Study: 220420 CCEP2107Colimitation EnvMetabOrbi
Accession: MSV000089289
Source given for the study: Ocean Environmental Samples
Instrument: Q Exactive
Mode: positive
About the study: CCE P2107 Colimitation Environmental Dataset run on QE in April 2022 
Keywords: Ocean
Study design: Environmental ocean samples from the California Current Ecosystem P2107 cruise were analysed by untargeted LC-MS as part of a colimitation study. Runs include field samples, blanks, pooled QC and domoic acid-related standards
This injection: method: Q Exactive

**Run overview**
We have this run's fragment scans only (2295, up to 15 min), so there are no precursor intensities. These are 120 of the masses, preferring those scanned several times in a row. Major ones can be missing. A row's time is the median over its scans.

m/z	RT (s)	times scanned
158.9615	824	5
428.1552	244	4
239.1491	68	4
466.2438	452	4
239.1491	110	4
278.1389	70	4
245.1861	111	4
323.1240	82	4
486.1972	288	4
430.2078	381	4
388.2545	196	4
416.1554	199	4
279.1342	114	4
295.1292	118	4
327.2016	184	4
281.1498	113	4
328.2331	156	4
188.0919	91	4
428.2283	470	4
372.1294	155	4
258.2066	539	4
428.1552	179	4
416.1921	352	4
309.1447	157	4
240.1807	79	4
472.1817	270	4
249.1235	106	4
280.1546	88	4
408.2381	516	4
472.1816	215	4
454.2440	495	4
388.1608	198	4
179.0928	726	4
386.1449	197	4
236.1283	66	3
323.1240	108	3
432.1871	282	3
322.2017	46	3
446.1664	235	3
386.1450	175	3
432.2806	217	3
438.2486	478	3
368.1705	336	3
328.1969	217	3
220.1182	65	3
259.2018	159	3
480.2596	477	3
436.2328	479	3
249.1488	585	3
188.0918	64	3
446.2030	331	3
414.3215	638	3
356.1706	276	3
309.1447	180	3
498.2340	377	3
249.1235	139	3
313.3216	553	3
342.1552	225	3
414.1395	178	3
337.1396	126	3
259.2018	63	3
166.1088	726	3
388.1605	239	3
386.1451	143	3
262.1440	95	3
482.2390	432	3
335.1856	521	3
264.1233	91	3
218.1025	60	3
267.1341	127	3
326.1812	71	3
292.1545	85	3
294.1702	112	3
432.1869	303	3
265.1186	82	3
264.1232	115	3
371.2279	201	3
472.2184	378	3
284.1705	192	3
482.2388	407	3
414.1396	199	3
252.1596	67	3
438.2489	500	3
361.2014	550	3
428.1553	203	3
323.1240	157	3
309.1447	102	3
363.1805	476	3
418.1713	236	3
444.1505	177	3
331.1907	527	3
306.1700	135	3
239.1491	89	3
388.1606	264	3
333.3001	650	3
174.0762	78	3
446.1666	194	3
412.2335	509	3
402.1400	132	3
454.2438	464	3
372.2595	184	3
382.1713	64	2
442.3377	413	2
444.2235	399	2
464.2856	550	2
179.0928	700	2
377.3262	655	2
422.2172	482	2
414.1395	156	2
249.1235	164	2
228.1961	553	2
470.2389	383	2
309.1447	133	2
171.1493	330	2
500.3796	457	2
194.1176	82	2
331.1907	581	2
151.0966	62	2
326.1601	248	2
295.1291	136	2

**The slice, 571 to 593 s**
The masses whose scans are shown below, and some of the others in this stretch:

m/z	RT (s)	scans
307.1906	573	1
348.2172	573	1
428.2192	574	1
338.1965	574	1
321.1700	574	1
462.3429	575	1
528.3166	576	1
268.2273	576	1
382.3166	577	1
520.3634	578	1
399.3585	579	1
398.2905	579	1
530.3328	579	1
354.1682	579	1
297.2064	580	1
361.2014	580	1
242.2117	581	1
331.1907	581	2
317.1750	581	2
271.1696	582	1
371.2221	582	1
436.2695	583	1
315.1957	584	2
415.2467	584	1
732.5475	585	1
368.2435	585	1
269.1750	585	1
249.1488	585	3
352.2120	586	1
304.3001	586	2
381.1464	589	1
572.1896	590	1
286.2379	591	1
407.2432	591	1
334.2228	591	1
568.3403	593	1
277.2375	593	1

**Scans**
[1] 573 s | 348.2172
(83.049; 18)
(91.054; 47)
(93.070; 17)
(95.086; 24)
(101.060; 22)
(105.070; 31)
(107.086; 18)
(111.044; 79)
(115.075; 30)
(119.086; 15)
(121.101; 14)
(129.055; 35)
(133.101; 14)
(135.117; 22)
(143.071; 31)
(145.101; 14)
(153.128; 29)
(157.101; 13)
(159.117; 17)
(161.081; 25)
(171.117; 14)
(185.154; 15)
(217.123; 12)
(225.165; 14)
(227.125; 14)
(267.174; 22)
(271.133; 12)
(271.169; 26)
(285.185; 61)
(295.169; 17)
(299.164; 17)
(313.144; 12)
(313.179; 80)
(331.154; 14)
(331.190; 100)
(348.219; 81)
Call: Low-mass fragments fit 171.117 C13H15+, 161.081 C7H13O4+, 159.117 C12H15+, 157.101 C12H13+, 153.128 C10H17O+, 145.101 C11H13+, 143.071 C7H11O3+, 135.117 C10H15+, 133.101 C10H13+, 129.055 C6H9O3+, 121.101 C9H13+, 119.086 C9H11+, 115.075 C6H11O2+, 111.044 C6H7O2+, 107.086 C8H11+, 105.070 C8H9+, 101.060 C5H9O2+, 95.086 C7H11+, 93.070 C7H9+, 91.054 C7H7+, 83.049 C5H7O+. Commonly read as 91.054 (benzyl or tropylium), though other structures fit.

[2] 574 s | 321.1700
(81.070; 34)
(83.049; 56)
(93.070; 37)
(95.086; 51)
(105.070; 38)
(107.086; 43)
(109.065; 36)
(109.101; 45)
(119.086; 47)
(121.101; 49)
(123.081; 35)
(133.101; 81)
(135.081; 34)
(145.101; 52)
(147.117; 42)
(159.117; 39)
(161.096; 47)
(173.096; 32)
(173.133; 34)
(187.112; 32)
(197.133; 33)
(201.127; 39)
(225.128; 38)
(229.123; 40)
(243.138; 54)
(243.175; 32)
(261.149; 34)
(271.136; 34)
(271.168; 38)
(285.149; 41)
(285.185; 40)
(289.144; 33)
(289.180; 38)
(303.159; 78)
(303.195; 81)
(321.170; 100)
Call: The ion is C18H25O5+.
Peak formulas, by exact mass:
m/z 321.170 precursor
m/z 303.159 C18H23O4+
m/z 289.144 C17H21O4+
m/z 285.149 C18H21O3+
m/z 261.149 C16H21O3+
m/z 243.175 C17H23O+
m/z 243.138 C16H19O2+
m/z 229.123 C15H17O2+
m/z 225.128 C16H17O+
m/z 201.127 C14H17O+
m/z 197.133 C15H17+
m/z 187.112 C13H15O+
m/z 173.133 C13H17+
m/z 173.096 C12H13O+
m/z 161.096 C11H13O+
m/z 159.117 C12H15+
m/z 147.117 C11H15+
m/z 145.101 C11H13+
m/z 135.081 C9H11O+
m/z 133.101 C10H13+
m/z 123.081 C8H11O+
m/z 121.101 C9H13+
m/z 119.086 C9H11+
m/z 109.101 C8H13+
m/z 109.065 C7H9O+
m/z 107.086 C8H11+
m/z 105.070 C8H9+
m/z 95.086 C7H11+
m/z 93.070 C7H9+
m/z 83.049 C5H7O+
m/z 81.070 C6H9+

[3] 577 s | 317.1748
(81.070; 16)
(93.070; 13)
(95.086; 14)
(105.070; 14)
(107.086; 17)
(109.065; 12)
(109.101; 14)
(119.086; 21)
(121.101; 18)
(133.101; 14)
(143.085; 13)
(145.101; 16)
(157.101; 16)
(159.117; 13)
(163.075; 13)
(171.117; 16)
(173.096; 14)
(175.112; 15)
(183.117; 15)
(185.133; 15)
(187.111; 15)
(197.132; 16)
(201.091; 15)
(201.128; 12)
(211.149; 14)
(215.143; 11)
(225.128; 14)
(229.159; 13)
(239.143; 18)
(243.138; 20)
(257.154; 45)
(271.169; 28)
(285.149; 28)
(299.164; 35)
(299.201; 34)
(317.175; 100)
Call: Likely formula C19H24O4 ([M+H]+, ion C19H25O4+).
Peak formulas, by exact mass:
m/z 317.175 precursor
m/z 299.164 C19H23O3+
m/z 285.149 C18H21O3+
m/z 271.169 C18H23O2+
m/z 257.154 C17H21O2+
m/z 243.138 C16H19O2+
m/z 239.143 C17H19O+
m/z 229.159 C16H21O+
m/z 225.128 C16H17O+
m/z 215.143 C15H19O+
m/z 211.149 C16H19+
m/z 201.128 C14H17O+
m/z 201.091 C13H13O2+
m/z 197.132 C15H17+
m/z 187.111 C13H15O+
m/z 185.133 C14H17+
m/z 183.117 C14H15+
m/z 175.112 C12H15O+
m/z 173.096 C12H13O+
m/z 171.117 C13H15+
m/z 163.075 C10H11O2+
m/z 159.117 C12H15+
m/z 157.101 C12H13+
m/z 145.101 C11H13+
m/z 143.085 C11H11+
m/z 133.101 C10H13+
m/z 121.101 C9H13+
m/z 119.086 C9H11+
m/z 109.101 C8H13+
m/z 109.065 C7H9O+
m/z 107.086 C8H11+
m/z 105.070 C8H9+
m/z 95.086 C7H11+
m/z 93.070 C7H9+
m/z 81.070 C6H9+

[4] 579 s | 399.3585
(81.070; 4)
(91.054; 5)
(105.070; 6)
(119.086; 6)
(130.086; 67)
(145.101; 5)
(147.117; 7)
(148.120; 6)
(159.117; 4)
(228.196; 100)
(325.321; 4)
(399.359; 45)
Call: Likely formula C23H46N2O3 ([M+H]+, ion C23H47N2O3+).
Peak formulas, by exact mass:
m/z 399.359 precursor
m/z 325.321 C20H41N2O+
m/z 228.196 C13H26NO2+
m/z 159.117 C12H15+
m/z 147.117 C11H15+
m/z 145.101 C11H13+
m/z 130.086 C6H12NO2+
m/z 119.086 C9H11+
m/z 105.070 C8H9+
m/z 91.054 C7H7+
m/z 81.070 C6H9+

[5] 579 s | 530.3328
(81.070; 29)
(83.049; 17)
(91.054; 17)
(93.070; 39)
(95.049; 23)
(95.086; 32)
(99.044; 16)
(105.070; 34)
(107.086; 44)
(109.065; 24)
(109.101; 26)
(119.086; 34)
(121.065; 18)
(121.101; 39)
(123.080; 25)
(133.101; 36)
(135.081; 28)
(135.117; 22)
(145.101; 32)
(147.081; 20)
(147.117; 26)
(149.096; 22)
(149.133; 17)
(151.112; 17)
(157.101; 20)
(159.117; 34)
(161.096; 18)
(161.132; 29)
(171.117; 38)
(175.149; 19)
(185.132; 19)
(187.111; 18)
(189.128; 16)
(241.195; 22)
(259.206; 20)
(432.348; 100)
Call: Best ion formula, uncertain: C27H48NO9+.
Peak formulas, by exact mass:
m/z 259.206 C18H27O+
m/z 241.195 C18H25+
m/z 189.128 C13H17O+
m/z 187.111 C13H15O+
m/z 185.132 C14H17+
m/z 175.149 C13H19+
m/z 171.117 C13H15+
m/z 161.132 C12H17+
m/z 161.096 C11H13O+
m/z 159.117 C12H15+
m/z 157.101 C12H13+
m/z 151.112 C10H15O+
m/z 149.133 C11H17+
m/z 149.096 C10H13O+
m/z 147.117 C11H15+
m/z 147.081 C10H11O+
m/z 145.101 C11H13+
m/z 135.117 C10H15+
m/z 135.081 C9H11O+
m/z 133.101 C10H13+
m/z 123.080 C8H11O+
m/z 121.101 C9H13+
m/z 121.065 C8H9O+
m/z 119.086 C9H11+
m/z 109.101 C8H13+
m/z 109.065 C7H9O+
m/z 107.086 C8H11+
m/z 105.070 C8H9+
m/z 99.044 C5H7O2+
m/z 95.086 C7H11+
m/z 95.049 C6H7O+
m/z 93.070 C7H9+
m/z 91.054 C7H7+
m/z 83.049 C5H7O+
m/z 81.070 C6H9+

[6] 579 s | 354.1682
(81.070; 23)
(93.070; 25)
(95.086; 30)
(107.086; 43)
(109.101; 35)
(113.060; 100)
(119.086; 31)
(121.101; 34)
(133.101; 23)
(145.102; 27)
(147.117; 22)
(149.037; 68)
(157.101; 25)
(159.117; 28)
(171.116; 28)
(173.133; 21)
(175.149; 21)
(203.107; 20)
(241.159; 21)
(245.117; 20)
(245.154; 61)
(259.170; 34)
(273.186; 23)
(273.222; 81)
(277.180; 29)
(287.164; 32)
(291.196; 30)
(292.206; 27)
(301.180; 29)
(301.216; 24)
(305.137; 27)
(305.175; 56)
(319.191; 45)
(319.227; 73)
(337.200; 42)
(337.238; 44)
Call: Low-mass fragments fit 173.133 C13H17+, 159.117 C12H15+, 157.101 C12H13+, 147.117 C11H15+, 145.102 C11H13+, 133.101 C10H13+, 121.101 C9H13+, 119.086 C9H11+, 113.060 C6H9O2+, 109.101 C8H13+, 107.086 C8H11+, 95.086 C7H11+, 93.070 C7H9+, 81.070 C6H9+.

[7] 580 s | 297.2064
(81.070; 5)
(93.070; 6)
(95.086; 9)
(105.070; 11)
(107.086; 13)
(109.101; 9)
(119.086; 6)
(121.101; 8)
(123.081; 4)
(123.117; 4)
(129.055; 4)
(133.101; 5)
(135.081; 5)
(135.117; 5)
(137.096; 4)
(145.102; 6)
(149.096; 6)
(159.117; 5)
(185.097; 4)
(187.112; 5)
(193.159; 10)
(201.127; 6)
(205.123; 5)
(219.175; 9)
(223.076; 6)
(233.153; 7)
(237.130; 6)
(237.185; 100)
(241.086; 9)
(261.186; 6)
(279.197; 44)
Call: Likely formula C17H28O4 ([M+H]+, ion C17H29O4+).
Peak formulas, by exact mass:
m/z 261.186 C17H25O2+
m/z 237.185 C15H25O2+
m/z 233.153 C15H21O2+
m/z 219.175 C15H23O+
m/z 201.127 C14H17O+
m/z 193.159 C13H21O+
m/z 159.117 C12H15+
m/z 149.096 C10H13O+
m/z 145.102 C11H13+
m/z 137.096 C9H13O+
m/z 135.117 C10H15+
m/z 135.081 C9H11O+
m/z 133.101 C10H13+
m/z 129.055 C6H9O3+
m/z 123.117 C9H15+
m/z 123.081 C8H11O+
m/z 121.101 C9H13+
m/z 119.086 C9H11+
m/z 109.101 C8H13+
m/z 107.086 C8H11+
m/z 105.070 C8H9+
m/z 95.086 C7H11+
m/z 93.070 C7H9+
m/z 81.070 C6H9+

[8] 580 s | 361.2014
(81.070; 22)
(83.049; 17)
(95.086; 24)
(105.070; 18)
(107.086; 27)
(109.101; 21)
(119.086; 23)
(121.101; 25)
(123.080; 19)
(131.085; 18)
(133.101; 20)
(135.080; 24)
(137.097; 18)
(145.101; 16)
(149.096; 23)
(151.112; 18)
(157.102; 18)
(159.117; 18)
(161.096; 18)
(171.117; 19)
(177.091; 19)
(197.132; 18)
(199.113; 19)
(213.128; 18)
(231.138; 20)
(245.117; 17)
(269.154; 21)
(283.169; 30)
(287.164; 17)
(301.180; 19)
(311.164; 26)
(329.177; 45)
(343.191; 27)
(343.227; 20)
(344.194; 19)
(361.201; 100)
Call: The ion is C21H29O5+.
Peak formulas, by exact mass:
m/z 361.201 precursor
m/z 343.191 C21H27O4+
m/z 311.164 C20H23O3+
m/z 301.180 C19H25O3+
m/z 287.164 C18H23O3+
m/z 283.169 C19H23O2+
m/z 269.154 C18H21O2+
m/z 245.117 C15H17O3+
m/z 231.138 C15H19O2+
m/z 213.128 C15H17O+
m/z 199.113 C14H15O+
m/z 197.132 C15H17+
m/z 177.091 C11H13O2+
m/z 171.117 C13H15+
m/z 161.096 C11H13O+
m/z 159.117 C12H15+
m/z 157.102 C12H13+
m/z 151.112 C10H15O+
m/z 149.096 C10H13O+
m/z 145.101 C11H13+
m/z 137.097 C9H13O+
m/z 135.080 C9H11O+
m/z 133.101 C10H13+
m/z 131.085 C10H11+
m/z 123.080 C8H11O+
m/z 121.101 C9H13+
m/z 119.086 C9H11+
m/z 109.101 C8H13+
m/z 107.086 C8H11+
m/z 105.070 C8H9+
m/z 95.086 C7H11+
m/z 83.049 C5H7O+
m/z 81.070 C6H9+

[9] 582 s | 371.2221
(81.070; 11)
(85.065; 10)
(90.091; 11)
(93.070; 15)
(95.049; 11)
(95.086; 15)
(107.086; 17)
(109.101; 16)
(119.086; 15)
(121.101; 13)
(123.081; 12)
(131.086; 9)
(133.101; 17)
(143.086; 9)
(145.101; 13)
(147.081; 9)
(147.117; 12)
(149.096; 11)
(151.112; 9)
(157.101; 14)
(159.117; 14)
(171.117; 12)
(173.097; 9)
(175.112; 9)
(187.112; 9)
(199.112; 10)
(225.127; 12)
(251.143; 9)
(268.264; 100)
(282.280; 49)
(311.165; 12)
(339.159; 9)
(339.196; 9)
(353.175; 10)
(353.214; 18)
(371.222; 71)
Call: Best ion formula, uncertain: C23H31O4+.
Peak formulas, by exact mass:
m/z 371.222 precursor
m/z 339.196 C22H27O3+
m/z 311.165 C20H23O3+
m/z 251.143 C18H19O+
m/z 225.127 C16H17O+
m/z 199.112 C14H15O+
m/z 187.112 C13H15O+
m/z 175.112 C12H15O+
m/z 173.097 C12H13O+
m/z 171.117 C13H15+
m/z 159.117 C12H15+
m/z 157.101 C12H13+
m/z 151.112 C10H15O+
m/z 149.096 C10H13O+
m/z 147.117 C11H15+
m/z 147.081 C10H11O+
m/z 145.101 C11H13+
m/z 143.086 C11H11+
m/z 133.101 C10H13+
m/z 131.086 C10H11+
m/z 123.081 C8H11O+
m/z 121.101 C9H13+
m/z 119.086 C9H11+
m/z 109.101 C8H13+
m/z 107.086 C8H11+
m/z 95.086 C7H11+
m/z 95.049 C6H7O+
m/z 93.070 C7H9+
m/z 85.065 C5H9O+
m/z 81.070 C6H9+

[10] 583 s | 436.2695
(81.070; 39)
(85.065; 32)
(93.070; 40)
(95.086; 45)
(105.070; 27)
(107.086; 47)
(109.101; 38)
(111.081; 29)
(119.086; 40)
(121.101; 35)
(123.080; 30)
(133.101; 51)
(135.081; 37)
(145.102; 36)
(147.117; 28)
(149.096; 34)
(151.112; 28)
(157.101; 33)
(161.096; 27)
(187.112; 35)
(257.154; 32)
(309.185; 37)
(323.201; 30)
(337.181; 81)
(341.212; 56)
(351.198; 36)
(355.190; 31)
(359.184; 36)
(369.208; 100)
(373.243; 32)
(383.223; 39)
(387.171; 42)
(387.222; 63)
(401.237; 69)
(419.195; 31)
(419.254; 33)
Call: Likely formula C24H34O6 ([M+NH4]+, ion C24H38NO6+).
Possible structures for C24H34O6 [M+NH4]+ (probability):
23% Mexrenoic acid, COC(=O)C1CC2=CC(=O)CCC2(C)C2CCC3(C)C(CCC3(O)CCC(=O)O)C12
5% COC1OC23CCC4(O)CC(O)CCC14C2CCC1(C)C(C2=CC(=O)OC2)CCC13
5% COC1OC2CC3CCC4C(CCC5(C)C(C6=CC(=O)OC6)CCC45O)C31CC2O
67% none of these
Peak formulas, by exact mass:
m/z 383.223 C24H31O4+
m/z 355.190 C22H27O4+
m/z 341.212 C22H29O3+
m/z 337.181 C22H25O3+
m/z 323.201 C22H27O2+
m/z 309.185 C21H25O2+
m/z 257.154 C17H21O2+
m/z 187.112 C13H15O+
m/z 161.096 C11H13O+
m/z 157.101 C12H13+
m/z 151.112 C10H15O+
m/z 149.096 C10H13O+
m/z 147.117 C11H15+
m/z 145.102 C11H13+
m/z 135.081 C9H11O+
m/z 133.101 C10H13+
m/z 123.080 C8H11O+
m/z 121.101 C9H13+
m/z 119.086 C9H11+
m/z 111.081 C7H11O+
m/z 109.101 C8H13+
m/z 107.086 C8H11+
m/z 105.070 C8H9+
m/z 95.086 C7H11+
m/z 93.070 C7H9+
m/z 85.065 C5H9O+
m/z 81.070 C6H9+

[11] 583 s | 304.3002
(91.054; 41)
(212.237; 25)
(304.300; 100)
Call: [M]+ of C21H38N: Benzododecinium, CCCCCCCCCCCC[N+](C)(C)Cc1ccccc1, or an isomer much like it. Likely class: Benzene and substituted derivatives.
Peak formulas, by exact mass:
m/z 304.300 precursor
m/z 212.237 C14H30N+
m/z 91.054 C7H7+

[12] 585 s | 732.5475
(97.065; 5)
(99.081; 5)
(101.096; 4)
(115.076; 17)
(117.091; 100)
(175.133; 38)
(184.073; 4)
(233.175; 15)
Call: [M+NH4]+ of C36H74O13; best candidate, uncertain: PPG (12), CC(O)COC(C)COC(C)COC(C)COC(C)COC(C)COC(C)COC(C)COC(C)COC(C)COC(C)COC(C)CO. Likely class: Organooxygen compounds.
Possible structures for C36H74O13 [M+NH4]+ (probability):
68% PPG (12), CC(O)COC(C)COC(C)COC(C)COC(C)COC(C)COC(C)COC(C)COC(C)COC(C)COC(C)COC(C)CO
5% OCCCOCCCOCCCOCCCOCCCOCCCOCCCOCCCOCCCOCCCOCCCOCCCO
27% none of these
Peak formulas, by exact mass:
m/z 233.175 C12H25O4+
m/z 175.133 C9H19O3+
m/z 117.091 C6H13O2+
m/z 115.076 C6H11O2+
m/z 101.096 C6H13O+
m/z 99.081 C6H11O+
m/z 97.065 C6H9O+

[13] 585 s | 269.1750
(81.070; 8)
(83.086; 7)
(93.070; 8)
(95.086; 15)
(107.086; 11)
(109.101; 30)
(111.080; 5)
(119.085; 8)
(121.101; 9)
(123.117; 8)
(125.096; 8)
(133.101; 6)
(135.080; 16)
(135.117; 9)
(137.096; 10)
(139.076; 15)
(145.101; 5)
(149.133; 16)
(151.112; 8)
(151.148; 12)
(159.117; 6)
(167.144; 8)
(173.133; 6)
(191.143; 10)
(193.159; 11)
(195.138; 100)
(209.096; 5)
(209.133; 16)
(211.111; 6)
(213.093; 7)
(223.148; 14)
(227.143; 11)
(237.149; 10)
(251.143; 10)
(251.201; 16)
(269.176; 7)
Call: Likely formula C15H24O4 ([M+H]+, ion C15H25O4+).
Peak formulas, by exact mass:
m/z 269.176 precursor
m/z 237.149 C14H21O3+
m/z 195.138 C12H19O2+
m/z 193.159 C13H21O+
m/z 191.143 C13H19O+
m/z 173.133 C13H17+
m/z 167.144 C11H19O+
m/z 159.117 C12H15+
m/z 151.148 C11H19+
m/z 151.112 C10H15O+
m/z 149.133 C11H17+
m/z 145.101 C11H13+
m/z 139.076 C8H11O2+
m/z 137.096 C9H13O+
m/z 135.117 C10H15+
m/z 135.080 C9H11O+
m/z 133.101 C10H13+
m/z 125.096 C8H13O+
m/z 123.117 C9H15+
m/z 121.101 C9H13+
m/z 119.085 C9H11+
m/z 111.080 C7H11O+
m/z 109.101 C8H13+
m/z 107.086 C8H11+
m/z 95.086 C7H11+
m/z 93.070 C7H9+
m/z 83.086 C6H11+
m/z 81.070 C6H9+

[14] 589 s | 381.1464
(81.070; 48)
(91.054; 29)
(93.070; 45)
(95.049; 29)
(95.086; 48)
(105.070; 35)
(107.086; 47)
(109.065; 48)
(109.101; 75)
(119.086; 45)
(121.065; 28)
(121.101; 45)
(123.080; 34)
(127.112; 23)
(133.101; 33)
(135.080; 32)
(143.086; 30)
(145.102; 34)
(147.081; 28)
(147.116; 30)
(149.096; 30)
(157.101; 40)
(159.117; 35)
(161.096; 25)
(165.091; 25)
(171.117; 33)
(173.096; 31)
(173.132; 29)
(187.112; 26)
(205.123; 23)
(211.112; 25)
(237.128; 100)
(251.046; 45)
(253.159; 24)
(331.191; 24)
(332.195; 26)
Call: Low-mass fragments fit 173.132 C13H17+, 171.117 C13H15+, 165.091 C10H13O2+, 159.117 C12H15+, 157.101 C12H13+, 149.096 C10H13O+, 145.102 C11H13+, 143.086 C11H11+, 135.080 C9H11O+, 133.101 C10H13+, 127.112 C8H15O+, 123.080 C8H11O+, 121.101 C9H13+, 121.065 C8H9O+, 119.086 C9H11+, 109.101 C8H13+, 109.065 C7H9O+, 107.086 C8H11+, 105.070 C8H9+, 95.086 C7H11+, 95.049 C6H7O+, 93.070 C7H9+, 91.054 C7H7+, 81.070 C6H9+. Commonly read as 91.054 (benzyl or tropylium), though other structures fit. Tentative formulas, best first: C24H22NaO3+ 0.14.

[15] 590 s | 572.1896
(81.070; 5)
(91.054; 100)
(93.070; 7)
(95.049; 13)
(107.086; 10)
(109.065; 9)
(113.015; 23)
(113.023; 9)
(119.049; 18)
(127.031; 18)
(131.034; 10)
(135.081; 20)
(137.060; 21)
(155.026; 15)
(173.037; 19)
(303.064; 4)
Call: Low-mass fragments fit 137.060 C8H9O2+, 135.081 C9H11O+, 131.034 C5H7O4+, 113.023 C5H5O3+, 109.065 C7H9O+, 107.086 C8H11+, 95.049 C6H7O+, 93.070 C7H9+, 91.054 C7H7+, 81.070 C6H9+. Commonly read as 91.054 (benzyl or tropylium), though other structures fit. Tentative formulas, best first: C25H35NO12P+ 0.32.

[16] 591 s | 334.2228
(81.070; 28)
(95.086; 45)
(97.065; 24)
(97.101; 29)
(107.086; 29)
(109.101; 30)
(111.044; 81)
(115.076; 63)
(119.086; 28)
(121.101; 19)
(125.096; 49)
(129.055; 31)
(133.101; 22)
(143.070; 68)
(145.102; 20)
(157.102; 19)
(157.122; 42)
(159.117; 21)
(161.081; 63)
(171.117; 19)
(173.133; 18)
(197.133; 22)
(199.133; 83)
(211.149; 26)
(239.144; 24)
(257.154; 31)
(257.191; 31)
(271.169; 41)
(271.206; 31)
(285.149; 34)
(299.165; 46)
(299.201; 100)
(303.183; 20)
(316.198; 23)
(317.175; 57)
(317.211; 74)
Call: Likely formula C16H28O6 ([M+NH4]+, ion C16H32NO6+). Likely class: Fatty Acyls. This scan alone may not settle the call.
Peak formulas, by exact mass:
m/z 199.133 C11H19O3+
m/z 173.133 C13H17+
m/z 171.117 C13H15+
m/z 161.081 C7H13O4+
m/z 159.117 C12H15+
m/z 157.122 C9H17O2+
m/z 157.102 C12H13+
m/z 145.102 C11H13+
m/z 143.070 C7H11O3+
m/z 133.101 C10H13+
m/z 129.055 C6H9O3+
m/z 125.096 C8H13O+
m/z 121.101 C9H13+
m/z 119.086 C9H11+
m/z 115.076 C6H11O2+
m/z 111.044 C6H7O2+
m/z 109.101 C8H13+
m/z 107.086 C8H11+
m/z 97.101 C7H13+
m/z 97.065 C6H9O+
m/z 95.086 C7H11+
m/z 81.070 C6H9+

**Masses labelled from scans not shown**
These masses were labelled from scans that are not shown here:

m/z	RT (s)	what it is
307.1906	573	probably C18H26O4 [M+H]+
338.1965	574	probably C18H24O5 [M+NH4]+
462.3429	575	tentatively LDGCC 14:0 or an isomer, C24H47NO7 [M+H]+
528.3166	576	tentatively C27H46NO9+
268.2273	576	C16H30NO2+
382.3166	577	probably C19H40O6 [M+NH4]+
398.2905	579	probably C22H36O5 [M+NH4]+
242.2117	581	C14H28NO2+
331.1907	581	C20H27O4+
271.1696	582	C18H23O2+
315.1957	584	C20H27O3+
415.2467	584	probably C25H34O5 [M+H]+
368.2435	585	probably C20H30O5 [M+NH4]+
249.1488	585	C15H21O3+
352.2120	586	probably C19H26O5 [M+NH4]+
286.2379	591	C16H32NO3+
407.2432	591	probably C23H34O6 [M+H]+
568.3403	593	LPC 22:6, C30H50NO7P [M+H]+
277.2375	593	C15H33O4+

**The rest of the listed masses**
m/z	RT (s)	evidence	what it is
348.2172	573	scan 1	not assigned
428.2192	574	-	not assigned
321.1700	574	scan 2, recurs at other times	C18H25O5+ (perhaps background, or a peak's tail)
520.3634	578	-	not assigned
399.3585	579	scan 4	probably C23H46N2O3 [M+H]+
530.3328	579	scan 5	tentatively C27H48NO9+
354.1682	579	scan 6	not assigned
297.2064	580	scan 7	probably C17H28O4 [M+H]+
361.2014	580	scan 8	C21H29O5+
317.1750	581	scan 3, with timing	probably [M+H-H2O]+ of the molecule that gives 352.2120 (C19H26O5)
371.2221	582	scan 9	tentatively C23H31O4+
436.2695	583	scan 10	probably C24H34O6 [M+NH4]+
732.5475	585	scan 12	tentatively PPG (12), C36H74O13 [M+NH4]+, usually a lab contaminant
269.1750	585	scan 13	probably C15H24O4 [M+H]+
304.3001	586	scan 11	Benzododecinium or an isomer, C21H38N [M]+, usually a lab contaminant
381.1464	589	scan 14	not assigned
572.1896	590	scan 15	not assigned
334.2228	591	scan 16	probably C16H28O6 [M+NH4]+

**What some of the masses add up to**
- At 586 s, 2 masses probably come from one molecule, C19H26O5: 352.2120 [M+NH4]+ and 317.1750 [M+H-H2O]+.